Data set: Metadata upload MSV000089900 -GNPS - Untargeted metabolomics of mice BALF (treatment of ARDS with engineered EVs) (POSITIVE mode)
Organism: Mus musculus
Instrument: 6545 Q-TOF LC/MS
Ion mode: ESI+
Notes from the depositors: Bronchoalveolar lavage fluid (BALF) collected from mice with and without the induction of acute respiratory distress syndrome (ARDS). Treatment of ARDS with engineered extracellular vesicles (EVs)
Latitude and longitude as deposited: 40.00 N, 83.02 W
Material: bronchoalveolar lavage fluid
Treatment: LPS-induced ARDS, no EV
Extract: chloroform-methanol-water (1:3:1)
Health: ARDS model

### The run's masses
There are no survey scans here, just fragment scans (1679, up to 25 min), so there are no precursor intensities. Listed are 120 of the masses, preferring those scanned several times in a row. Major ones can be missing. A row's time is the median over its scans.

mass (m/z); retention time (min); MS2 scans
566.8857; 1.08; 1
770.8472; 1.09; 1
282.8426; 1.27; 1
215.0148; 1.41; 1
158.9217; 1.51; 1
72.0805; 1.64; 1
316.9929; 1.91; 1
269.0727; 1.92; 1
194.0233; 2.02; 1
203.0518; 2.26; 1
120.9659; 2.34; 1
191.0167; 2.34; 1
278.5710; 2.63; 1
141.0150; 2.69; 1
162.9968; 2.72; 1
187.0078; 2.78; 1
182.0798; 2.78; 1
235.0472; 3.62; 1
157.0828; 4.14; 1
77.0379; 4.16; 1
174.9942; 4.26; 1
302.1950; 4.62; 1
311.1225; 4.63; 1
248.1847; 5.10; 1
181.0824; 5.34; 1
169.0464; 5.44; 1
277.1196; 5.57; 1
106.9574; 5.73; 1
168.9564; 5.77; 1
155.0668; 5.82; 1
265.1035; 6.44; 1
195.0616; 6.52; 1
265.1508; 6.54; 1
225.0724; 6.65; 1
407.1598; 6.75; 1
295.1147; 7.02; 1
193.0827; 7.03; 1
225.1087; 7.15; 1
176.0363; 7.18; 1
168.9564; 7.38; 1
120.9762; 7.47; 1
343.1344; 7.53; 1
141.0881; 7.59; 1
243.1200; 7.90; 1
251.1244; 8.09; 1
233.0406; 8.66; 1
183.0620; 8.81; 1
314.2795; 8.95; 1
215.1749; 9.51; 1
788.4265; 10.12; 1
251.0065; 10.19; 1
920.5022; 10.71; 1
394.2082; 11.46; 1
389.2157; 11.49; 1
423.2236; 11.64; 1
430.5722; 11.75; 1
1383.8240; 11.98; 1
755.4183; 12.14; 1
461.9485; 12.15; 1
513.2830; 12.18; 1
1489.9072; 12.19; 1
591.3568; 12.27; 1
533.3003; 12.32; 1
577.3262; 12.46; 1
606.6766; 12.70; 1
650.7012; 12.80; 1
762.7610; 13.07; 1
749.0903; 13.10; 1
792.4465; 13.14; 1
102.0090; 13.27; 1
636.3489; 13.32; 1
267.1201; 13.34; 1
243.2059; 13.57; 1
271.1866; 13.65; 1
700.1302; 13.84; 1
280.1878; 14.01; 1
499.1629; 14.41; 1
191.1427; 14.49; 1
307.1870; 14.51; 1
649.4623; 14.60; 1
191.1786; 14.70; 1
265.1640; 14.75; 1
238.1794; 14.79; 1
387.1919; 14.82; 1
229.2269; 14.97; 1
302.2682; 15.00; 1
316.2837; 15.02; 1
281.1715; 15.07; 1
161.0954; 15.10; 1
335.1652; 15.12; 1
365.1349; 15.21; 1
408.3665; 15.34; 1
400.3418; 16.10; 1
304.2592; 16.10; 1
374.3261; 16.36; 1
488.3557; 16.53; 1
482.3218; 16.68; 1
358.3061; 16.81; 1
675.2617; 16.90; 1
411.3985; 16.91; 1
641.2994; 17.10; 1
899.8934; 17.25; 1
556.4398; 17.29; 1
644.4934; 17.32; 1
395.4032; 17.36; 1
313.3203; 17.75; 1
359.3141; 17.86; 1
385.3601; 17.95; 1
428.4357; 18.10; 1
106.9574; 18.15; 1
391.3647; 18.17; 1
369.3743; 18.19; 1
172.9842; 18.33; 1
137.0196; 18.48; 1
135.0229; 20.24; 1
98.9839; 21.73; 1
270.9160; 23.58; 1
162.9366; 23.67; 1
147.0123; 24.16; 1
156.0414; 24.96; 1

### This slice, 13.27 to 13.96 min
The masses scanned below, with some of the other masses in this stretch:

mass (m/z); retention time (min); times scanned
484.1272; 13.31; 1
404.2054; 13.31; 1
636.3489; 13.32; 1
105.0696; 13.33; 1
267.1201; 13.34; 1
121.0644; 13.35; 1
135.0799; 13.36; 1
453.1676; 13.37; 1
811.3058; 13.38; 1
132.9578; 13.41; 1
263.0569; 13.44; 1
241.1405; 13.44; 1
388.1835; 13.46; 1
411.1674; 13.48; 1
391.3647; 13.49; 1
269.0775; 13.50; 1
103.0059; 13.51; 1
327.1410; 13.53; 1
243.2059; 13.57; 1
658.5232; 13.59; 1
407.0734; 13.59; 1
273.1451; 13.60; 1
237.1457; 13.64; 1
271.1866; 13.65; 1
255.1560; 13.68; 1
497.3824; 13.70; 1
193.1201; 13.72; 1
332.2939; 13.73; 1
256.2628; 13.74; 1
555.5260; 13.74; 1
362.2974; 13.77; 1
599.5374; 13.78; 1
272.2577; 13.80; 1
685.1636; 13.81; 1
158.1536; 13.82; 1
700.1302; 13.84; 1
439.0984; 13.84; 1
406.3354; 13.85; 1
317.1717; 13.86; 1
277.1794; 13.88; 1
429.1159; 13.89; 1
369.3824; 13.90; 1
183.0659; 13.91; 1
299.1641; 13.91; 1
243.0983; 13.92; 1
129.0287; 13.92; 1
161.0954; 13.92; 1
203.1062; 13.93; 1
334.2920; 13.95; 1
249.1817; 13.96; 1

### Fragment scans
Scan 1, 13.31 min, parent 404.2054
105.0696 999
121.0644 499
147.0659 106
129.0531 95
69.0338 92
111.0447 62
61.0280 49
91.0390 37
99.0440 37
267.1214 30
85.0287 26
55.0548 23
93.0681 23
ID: Likely formula C22H26O6 ([M+NH4]+, ion C22H30NO6+). Estimated probability 0.98.
Structure candidates for C22H26O6 [M+NH4]+, most likely first: Cc1ccc(C2OC3COC(c4ccc(C)cc4)OC3C(C(O)CO)O2)cc1 38% | Cc1ccc(C2OCC(C(O)C(O)C3COC(c4ccc(C)cc4)O3)O2)cc1 9% | Cc1ccccc1C1OC2COC(c3ccccc3C)OC2C(C(O)CO)O1 4% | Cc1ccc(C2OCC(C3OC(c4ccc(C)cc4)OC3C(O)CO)O2)cc1 3% | not listed 46%
Assigned peaks: 61.0280 C2H5O2+ | 69.0338 C4H5O+ | 105.0696 C8H9+ | 111.0447 C6H7O2+ | 121.0644 C8H9O+ | 129.0531 C6H9O3+ | 147.0659 C6H11O4+

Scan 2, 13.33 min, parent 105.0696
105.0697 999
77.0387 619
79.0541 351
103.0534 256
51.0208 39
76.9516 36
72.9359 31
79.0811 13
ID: Composition C8H9+; not identified further. Estimated probability 1.00.
Assigned peaks: 51.0208 C4H3+ (loss of C4H6) | 77.0387 C6H5+ (loss of C2H4) | 79.0541 C6H7+ (loss of C2H2) | 105.0697 precursor

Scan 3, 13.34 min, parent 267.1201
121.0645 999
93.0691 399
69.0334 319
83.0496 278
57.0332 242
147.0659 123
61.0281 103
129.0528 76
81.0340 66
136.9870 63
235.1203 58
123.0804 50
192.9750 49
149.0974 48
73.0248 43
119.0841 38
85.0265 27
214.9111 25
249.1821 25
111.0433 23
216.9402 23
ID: Composition C14H19O5+; not identified further. Estimated probability 1.00.
Structure candidates for C14H20O6 [M+H-H2O]+, most likely first: Cc1ccc(C2OC(CO)C(O)C(C(O)CO)O2)cc1 6% | Cc1ccc(C2OCC(O)C(C(O)C(O)CO)O2)cc1 6% | not listed 88%
Assigned peaks: 57.0332 C3H5O+ | 61.0281 C2H5O2+ | 69.0334 C4H5O+ (loss of C10H14O4) | 81.0340 C5H5O+ (loss of C9H14O4) | 83.0496 C5H7O+ (loss of C9H12O4) | 93.0691 C7H9+ (loss of C7H10O5) | 121.0645 C8H9O+ (loss of C6H10O4) | 123.0804 C8H11O+ (loss of C6H8O4) | 129.0528 C6H9O3+ (loss of C8H10O2) | 147.0659 C6H11O4+ (loss of C8H8O) | 149.0974 C10H13O+ (loss of C4H6O4)

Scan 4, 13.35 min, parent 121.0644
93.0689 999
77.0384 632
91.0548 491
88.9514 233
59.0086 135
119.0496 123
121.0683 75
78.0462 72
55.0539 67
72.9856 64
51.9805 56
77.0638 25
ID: Composition C8H9O+; not identified further. Estimated probability 1.00.
Assigned peaks: 55.0539 C4H7+ (loss of C4H2O) | 77.0384 C6H5+ (loss of C2H4O) | 91.0548 C7H7+ (loss of CH2O) | 93.0689 C7H9+ (loss of CO)

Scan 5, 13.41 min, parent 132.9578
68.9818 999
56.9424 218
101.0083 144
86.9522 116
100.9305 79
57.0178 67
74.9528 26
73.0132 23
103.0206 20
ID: Reads as inorganic or metal-containing ion. Estimated probability 0.80.

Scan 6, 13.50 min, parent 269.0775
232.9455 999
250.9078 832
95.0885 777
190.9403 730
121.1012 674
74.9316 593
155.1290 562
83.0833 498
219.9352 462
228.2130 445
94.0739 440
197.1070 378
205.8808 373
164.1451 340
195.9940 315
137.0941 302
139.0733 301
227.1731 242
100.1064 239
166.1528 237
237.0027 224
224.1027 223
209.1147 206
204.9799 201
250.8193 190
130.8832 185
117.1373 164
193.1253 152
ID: Unknown.

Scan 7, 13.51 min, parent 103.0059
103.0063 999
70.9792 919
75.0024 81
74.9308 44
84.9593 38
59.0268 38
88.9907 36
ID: Reads as inorganic or metal-containing ion. Estimated probability 0.80.

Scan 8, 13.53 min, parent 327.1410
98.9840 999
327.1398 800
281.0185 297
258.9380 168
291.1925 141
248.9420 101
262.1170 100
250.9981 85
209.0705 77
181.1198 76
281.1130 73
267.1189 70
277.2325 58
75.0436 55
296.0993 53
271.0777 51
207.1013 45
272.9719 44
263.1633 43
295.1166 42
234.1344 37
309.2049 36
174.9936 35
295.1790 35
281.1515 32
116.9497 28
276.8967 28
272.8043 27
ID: [M+Na]+ of C14H24O7; a weak lead is 5-butoxy-3-butoxycarbonyl-3-hydroxy-5-oxopentanoic acid, CCCCOC(=O)CC(O)(CC(=O)O)C(=O)OCCCC or something close to it. Another ion of the same compound would help confirm this. Estimated probability 0.51.
Assigned peaks: 75.0436 C3H7O2+ | 207.1013 C12H15O3+ | 267.1189 C12H20NaO5+ (loss of C2H4O2) | 271.0777 C10H16NaO7+ (loss of C4H8) | 295.1166 C13H20NaO6+ (loss of CH4O) | 327.1398 precursor

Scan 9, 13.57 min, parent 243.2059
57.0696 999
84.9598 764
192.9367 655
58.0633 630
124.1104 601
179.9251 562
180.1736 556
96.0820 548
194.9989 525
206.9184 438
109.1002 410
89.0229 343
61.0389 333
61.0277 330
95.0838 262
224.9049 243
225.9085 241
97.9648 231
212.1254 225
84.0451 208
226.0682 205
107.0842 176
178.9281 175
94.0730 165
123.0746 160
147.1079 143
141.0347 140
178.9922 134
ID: Unknown.

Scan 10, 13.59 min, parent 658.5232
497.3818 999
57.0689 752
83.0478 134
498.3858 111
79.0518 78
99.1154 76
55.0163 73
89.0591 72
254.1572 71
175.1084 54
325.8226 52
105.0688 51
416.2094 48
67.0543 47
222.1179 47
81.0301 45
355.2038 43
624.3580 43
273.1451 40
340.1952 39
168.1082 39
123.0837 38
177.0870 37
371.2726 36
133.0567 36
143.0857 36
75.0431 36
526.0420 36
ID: [M+NH4]+ of C37H68O8, probably CCCCC(CC)C(=O)OCC(COC(=O)C(CC)CCCC)(COC(=O)C(CC)CCCC)COC(=O)C(CC)CCCC. Estimated probability 0.70.
Assigned peaks: 55.0163 C3H3O+ | 57.0689 C4H9+ (piece *CCCC) | 67.0543 C5H7+ | 83.0478 C5H7O+ | 99.1154 C7H15+ (piece *C(CC)CCCC) | 105.0688 C8H9+ | 254.1572 C10H24NO6+ | 273.1451 C17H21O3+ | 497.3818 C29H53O6+ (loss of C8H19NO2)

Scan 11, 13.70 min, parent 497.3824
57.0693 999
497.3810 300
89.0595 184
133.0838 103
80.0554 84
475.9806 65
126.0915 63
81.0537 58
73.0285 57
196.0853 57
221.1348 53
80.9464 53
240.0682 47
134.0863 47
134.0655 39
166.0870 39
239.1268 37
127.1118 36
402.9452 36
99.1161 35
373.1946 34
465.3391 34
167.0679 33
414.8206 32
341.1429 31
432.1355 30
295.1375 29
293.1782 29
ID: No confident match or formula.

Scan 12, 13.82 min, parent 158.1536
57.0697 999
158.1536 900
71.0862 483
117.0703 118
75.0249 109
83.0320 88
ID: Composition C9H20NO+; not identified further. Estimated probability 0.92.
Assigned peaks: 57.0697 C4H9+ (loss of C5H11NO) | 71.0862 C5H11+ (loss of C4H9NO) | 158.1536 precursor

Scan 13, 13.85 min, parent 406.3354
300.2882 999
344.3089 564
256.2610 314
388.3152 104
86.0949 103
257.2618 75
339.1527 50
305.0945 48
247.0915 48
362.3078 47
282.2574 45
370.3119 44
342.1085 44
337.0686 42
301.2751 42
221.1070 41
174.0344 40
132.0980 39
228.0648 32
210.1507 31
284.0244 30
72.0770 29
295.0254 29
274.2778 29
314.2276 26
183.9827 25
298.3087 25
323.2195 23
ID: Likely formula C25H43NO3 ([M+H]+, ion C25H44NO3+). This scan alone may not settle the call. Estimated probability 0.72.
Structure candidates for C25H43NO3 [M+H]+, most likely first: 2-hydroxyethyl 4-(hexadecylamino)benzoate, CCCCCCCCCCCCCCCCNc1ccc(C(=O)OCCO)cc1 28% | not listed 72%
Assigned peaks: 86.0949 C5H12N+ | 256.2610 C16H34NO+ (loss of C9H10O2) | 300.2882 C18H38NO2+ (loss of C7H6O) | 362.3078 C23H40NO2+ (loss of C2H4O) | 370.3119 C25H40NO+ (loss of 2 H2O) | 388.3152 C25H42NO2+ (loss of H2O)

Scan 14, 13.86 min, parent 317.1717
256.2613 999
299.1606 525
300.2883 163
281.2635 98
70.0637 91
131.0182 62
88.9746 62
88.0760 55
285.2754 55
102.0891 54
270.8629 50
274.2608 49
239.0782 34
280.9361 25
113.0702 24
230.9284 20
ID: Tentative composition C17H26NaO4+. Another ion of the same compound would help confirm this. Much of the strong signal is not assigned to this ion.

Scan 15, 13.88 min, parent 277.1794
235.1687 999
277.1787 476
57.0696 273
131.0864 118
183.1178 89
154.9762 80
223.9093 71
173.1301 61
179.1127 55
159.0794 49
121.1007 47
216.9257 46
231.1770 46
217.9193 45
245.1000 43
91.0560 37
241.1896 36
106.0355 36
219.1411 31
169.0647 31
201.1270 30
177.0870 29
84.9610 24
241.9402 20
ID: Tentative composition C17H25O3+. Estimated probability 0.55.
Assigned peaks: 57.0696 C4H9+ | 121.1007 C9H13+ (loss of C8H12O3) | 131.0864 C10H11+ (loss of C7H14O3) | 159.0794 C11H11O+ (loss of C6H14O2) | 173.1301 C13H17+ (loss of C4H8O3) | 183.1178 C14H15+ | 235.1687 C15H23O2+ (loss of C2H2O) | 277.1787 precursor

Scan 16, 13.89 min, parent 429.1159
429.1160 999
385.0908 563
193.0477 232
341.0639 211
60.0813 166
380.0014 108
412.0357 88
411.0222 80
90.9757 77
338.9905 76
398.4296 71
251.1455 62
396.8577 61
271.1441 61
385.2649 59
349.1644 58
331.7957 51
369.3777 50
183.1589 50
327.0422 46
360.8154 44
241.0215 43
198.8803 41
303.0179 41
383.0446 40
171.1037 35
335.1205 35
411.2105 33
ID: Likely formula C22H20O9 ([M+H]+, ion C22H21O9+). This scan alone may not settle the call. Estimated probability 0.71.
Structure candidates for C22H20O9 [M+H]+, most likely first: O=C1OCCOCCOC(=O)c2ccc(cc2)C(=O)OCCOC(=O)c2ccc1cc2 26% | O=C1OCCOCCOC(=O)c2cccc(c2)C(=O)OCCOC(=O)c2cccc1c2 12% | not listed 62%
Assigned peaks: 193.0477 C10H9O4+ | 341.0639 C18H13O7+ (loss of C4H8O2) | 385.0908 C20H17O8+ (loss of C2H4O) | 429.1160 precursor

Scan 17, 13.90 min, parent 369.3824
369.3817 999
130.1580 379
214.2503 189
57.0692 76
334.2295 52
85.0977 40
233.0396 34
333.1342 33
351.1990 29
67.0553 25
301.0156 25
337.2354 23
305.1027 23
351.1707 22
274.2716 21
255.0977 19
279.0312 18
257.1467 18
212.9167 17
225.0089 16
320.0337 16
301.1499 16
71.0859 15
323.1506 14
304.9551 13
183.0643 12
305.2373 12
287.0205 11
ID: Tentative composition C23H49N2O+. This scan alone may not settle the call. Estimated probability 0.70.
Assigned peaks: 57.0692 C4H9+ | 67.0553 C5H7+ | 130.1580 C8H20N+ | 214.2503 C14H32N+ (loss of C9H17NO) | 369.3817 precursor

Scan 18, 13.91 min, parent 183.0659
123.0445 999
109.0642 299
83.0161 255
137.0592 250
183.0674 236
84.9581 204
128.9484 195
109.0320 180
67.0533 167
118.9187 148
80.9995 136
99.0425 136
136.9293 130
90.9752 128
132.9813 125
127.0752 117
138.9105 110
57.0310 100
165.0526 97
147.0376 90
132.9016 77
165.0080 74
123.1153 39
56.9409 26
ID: Likely formula C9H10O4 ([M+H]+, ion C9H11O4+). Estimated probability 0.90.
Structure candidates for C9H10O4 [M+H]+, most likely first: Dihydrocaffeic acid, O=C(O)CCc1ccc(O)c(O)c1 13% | 2-(dimethoxymethyl)cyclohexa-2,5-diene-1,4-dione, COC(OC)C1=CC(=O)C=CC1=O 6% | 3,5-Dihydroxyphenylpropionoic acid, O=C(O)CCc1cc(O)cc(O)c1 4% | not listed 77%
Assigned peaks: 67.0533 C5H7+ (loss of C4H4O4) | 99.0425 C5H7O2+ (loss of C4H4O2) | 109.0642 C7H9O+ (loss of C2H2O3) | 123.0445 C7H7O2+ (loss of C2H4O2) | 127.0752 C7H11O2+ (loss of C2O2) | 137.0592 C8H9O2+ (loss of CH2O2) | 165.0526 C9H9O3+ (loss of H2O)

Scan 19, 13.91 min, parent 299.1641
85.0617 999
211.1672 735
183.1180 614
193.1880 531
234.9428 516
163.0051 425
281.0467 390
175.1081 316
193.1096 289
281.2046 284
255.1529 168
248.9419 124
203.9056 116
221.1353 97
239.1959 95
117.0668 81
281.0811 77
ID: Tentative composition C17H24NaO3+. Another ion of the same compound would help confirm this.

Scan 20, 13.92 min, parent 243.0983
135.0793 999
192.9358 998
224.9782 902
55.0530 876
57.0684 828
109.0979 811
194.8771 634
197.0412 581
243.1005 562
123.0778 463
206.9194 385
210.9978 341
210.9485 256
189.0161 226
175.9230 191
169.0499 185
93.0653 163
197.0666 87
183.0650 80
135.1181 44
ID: Tentative composition C13H16NaO3+. Another ion of the same compound would help confirm this.

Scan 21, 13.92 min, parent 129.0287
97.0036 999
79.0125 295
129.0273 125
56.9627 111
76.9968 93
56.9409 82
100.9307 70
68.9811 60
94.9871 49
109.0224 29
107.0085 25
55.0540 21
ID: Reads as inorganic or metal-containing ion. This scan alone may not settle the call. Estimated probability 0.73.

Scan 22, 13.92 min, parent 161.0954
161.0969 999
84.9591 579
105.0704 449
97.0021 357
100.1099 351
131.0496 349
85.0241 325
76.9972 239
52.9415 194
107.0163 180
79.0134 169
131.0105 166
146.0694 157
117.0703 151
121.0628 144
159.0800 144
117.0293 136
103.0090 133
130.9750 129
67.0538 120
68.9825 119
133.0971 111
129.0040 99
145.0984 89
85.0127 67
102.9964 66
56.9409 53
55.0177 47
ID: Tentative composition C11H13O+. This scan alone may not settle the call. Much of the strong signal is not assigned to this ion.

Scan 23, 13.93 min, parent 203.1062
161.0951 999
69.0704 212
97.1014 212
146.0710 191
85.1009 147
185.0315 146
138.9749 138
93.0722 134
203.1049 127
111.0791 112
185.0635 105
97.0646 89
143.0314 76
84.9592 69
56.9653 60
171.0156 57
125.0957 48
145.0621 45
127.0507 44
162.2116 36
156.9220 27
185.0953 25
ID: Composition C13H15O2+; not identified further. This scan alone may not settle the call. Estimated probability 0.98.
Assigned peaks: 69.0704 C5H9+ (loss of C8H6O2) | 97.0646 C6H9O+ (loss of C7H6O) | 111.0791 C7H11O+ (loss of C6H4O) | 161.0951 C11H13O+ (loss of C2H2O) | 203.1049 precursor

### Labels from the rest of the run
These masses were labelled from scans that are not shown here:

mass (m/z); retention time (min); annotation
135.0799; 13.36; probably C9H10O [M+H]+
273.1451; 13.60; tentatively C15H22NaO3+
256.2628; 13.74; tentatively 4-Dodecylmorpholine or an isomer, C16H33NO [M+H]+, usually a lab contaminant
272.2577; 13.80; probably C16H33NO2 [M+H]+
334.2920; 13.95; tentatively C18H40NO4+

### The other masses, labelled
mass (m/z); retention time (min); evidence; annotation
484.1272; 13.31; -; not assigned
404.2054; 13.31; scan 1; probably C22H26O6 [M+NH4]+
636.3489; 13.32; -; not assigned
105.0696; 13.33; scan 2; C8H9+
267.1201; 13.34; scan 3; C14H19O5+
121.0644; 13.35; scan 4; C8H9O+
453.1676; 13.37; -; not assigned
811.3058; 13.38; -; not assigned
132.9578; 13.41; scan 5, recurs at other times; probably an inorganic or metal-containing ion (perhaps background, or a peak's tail)
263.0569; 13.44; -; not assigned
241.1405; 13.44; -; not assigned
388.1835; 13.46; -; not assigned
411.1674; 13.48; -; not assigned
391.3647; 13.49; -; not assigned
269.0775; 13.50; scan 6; not assigned
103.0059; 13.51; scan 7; probably an inorganic or metal-containing ion
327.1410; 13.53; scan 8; tentatively 5-butoxy-3-butoxycarbonyl-3-hydroxy-5-oxopentanoic acid or an isomer, C14H24O7 [M+Na]+
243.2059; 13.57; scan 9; not assigned
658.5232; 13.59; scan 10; likely CCCCC(CC)C(=O)OCC(COC(=O)C(CC)CCCC)(COC(=O)C(CC)CCCC)COC(=O)C(CC)CCCC, C37H68O8 [M+NH4]+, usually a lab contaminant
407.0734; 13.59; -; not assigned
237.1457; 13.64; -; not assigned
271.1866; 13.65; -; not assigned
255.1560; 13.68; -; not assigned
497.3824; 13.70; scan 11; not assigned
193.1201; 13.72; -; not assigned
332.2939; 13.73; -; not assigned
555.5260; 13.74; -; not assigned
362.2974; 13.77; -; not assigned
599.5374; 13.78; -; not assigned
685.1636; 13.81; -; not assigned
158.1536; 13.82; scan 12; C9H20NO+
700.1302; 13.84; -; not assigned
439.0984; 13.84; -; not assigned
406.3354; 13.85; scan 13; probably C25H43NO3 [M+H]+
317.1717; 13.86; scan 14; tentatively C17H26NaO4+ (the spectrum may be mixed)
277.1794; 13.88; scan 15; tentatively C17H25O3+
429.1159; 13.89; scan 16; probably C22H20O9 [M+H]+
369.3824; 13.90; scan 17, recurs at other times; tentatively C23H49N2O+ (perhaps background, or a peak's tail)
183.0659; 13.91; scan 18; probably C9H10O4 [M+H]+
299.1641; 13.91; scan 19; tentatively C17H24NaO3+
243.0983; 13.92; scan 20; tentatively C13H16NaO3+
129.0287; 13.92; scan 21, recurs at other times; probably an inorganic or metal-containing ion (perhaps background, or a peak's tail)
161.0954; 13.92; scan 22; tentatively C11H13O+ (the spectrum may be mixed)
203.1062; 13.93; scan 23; probably C13H15O2+
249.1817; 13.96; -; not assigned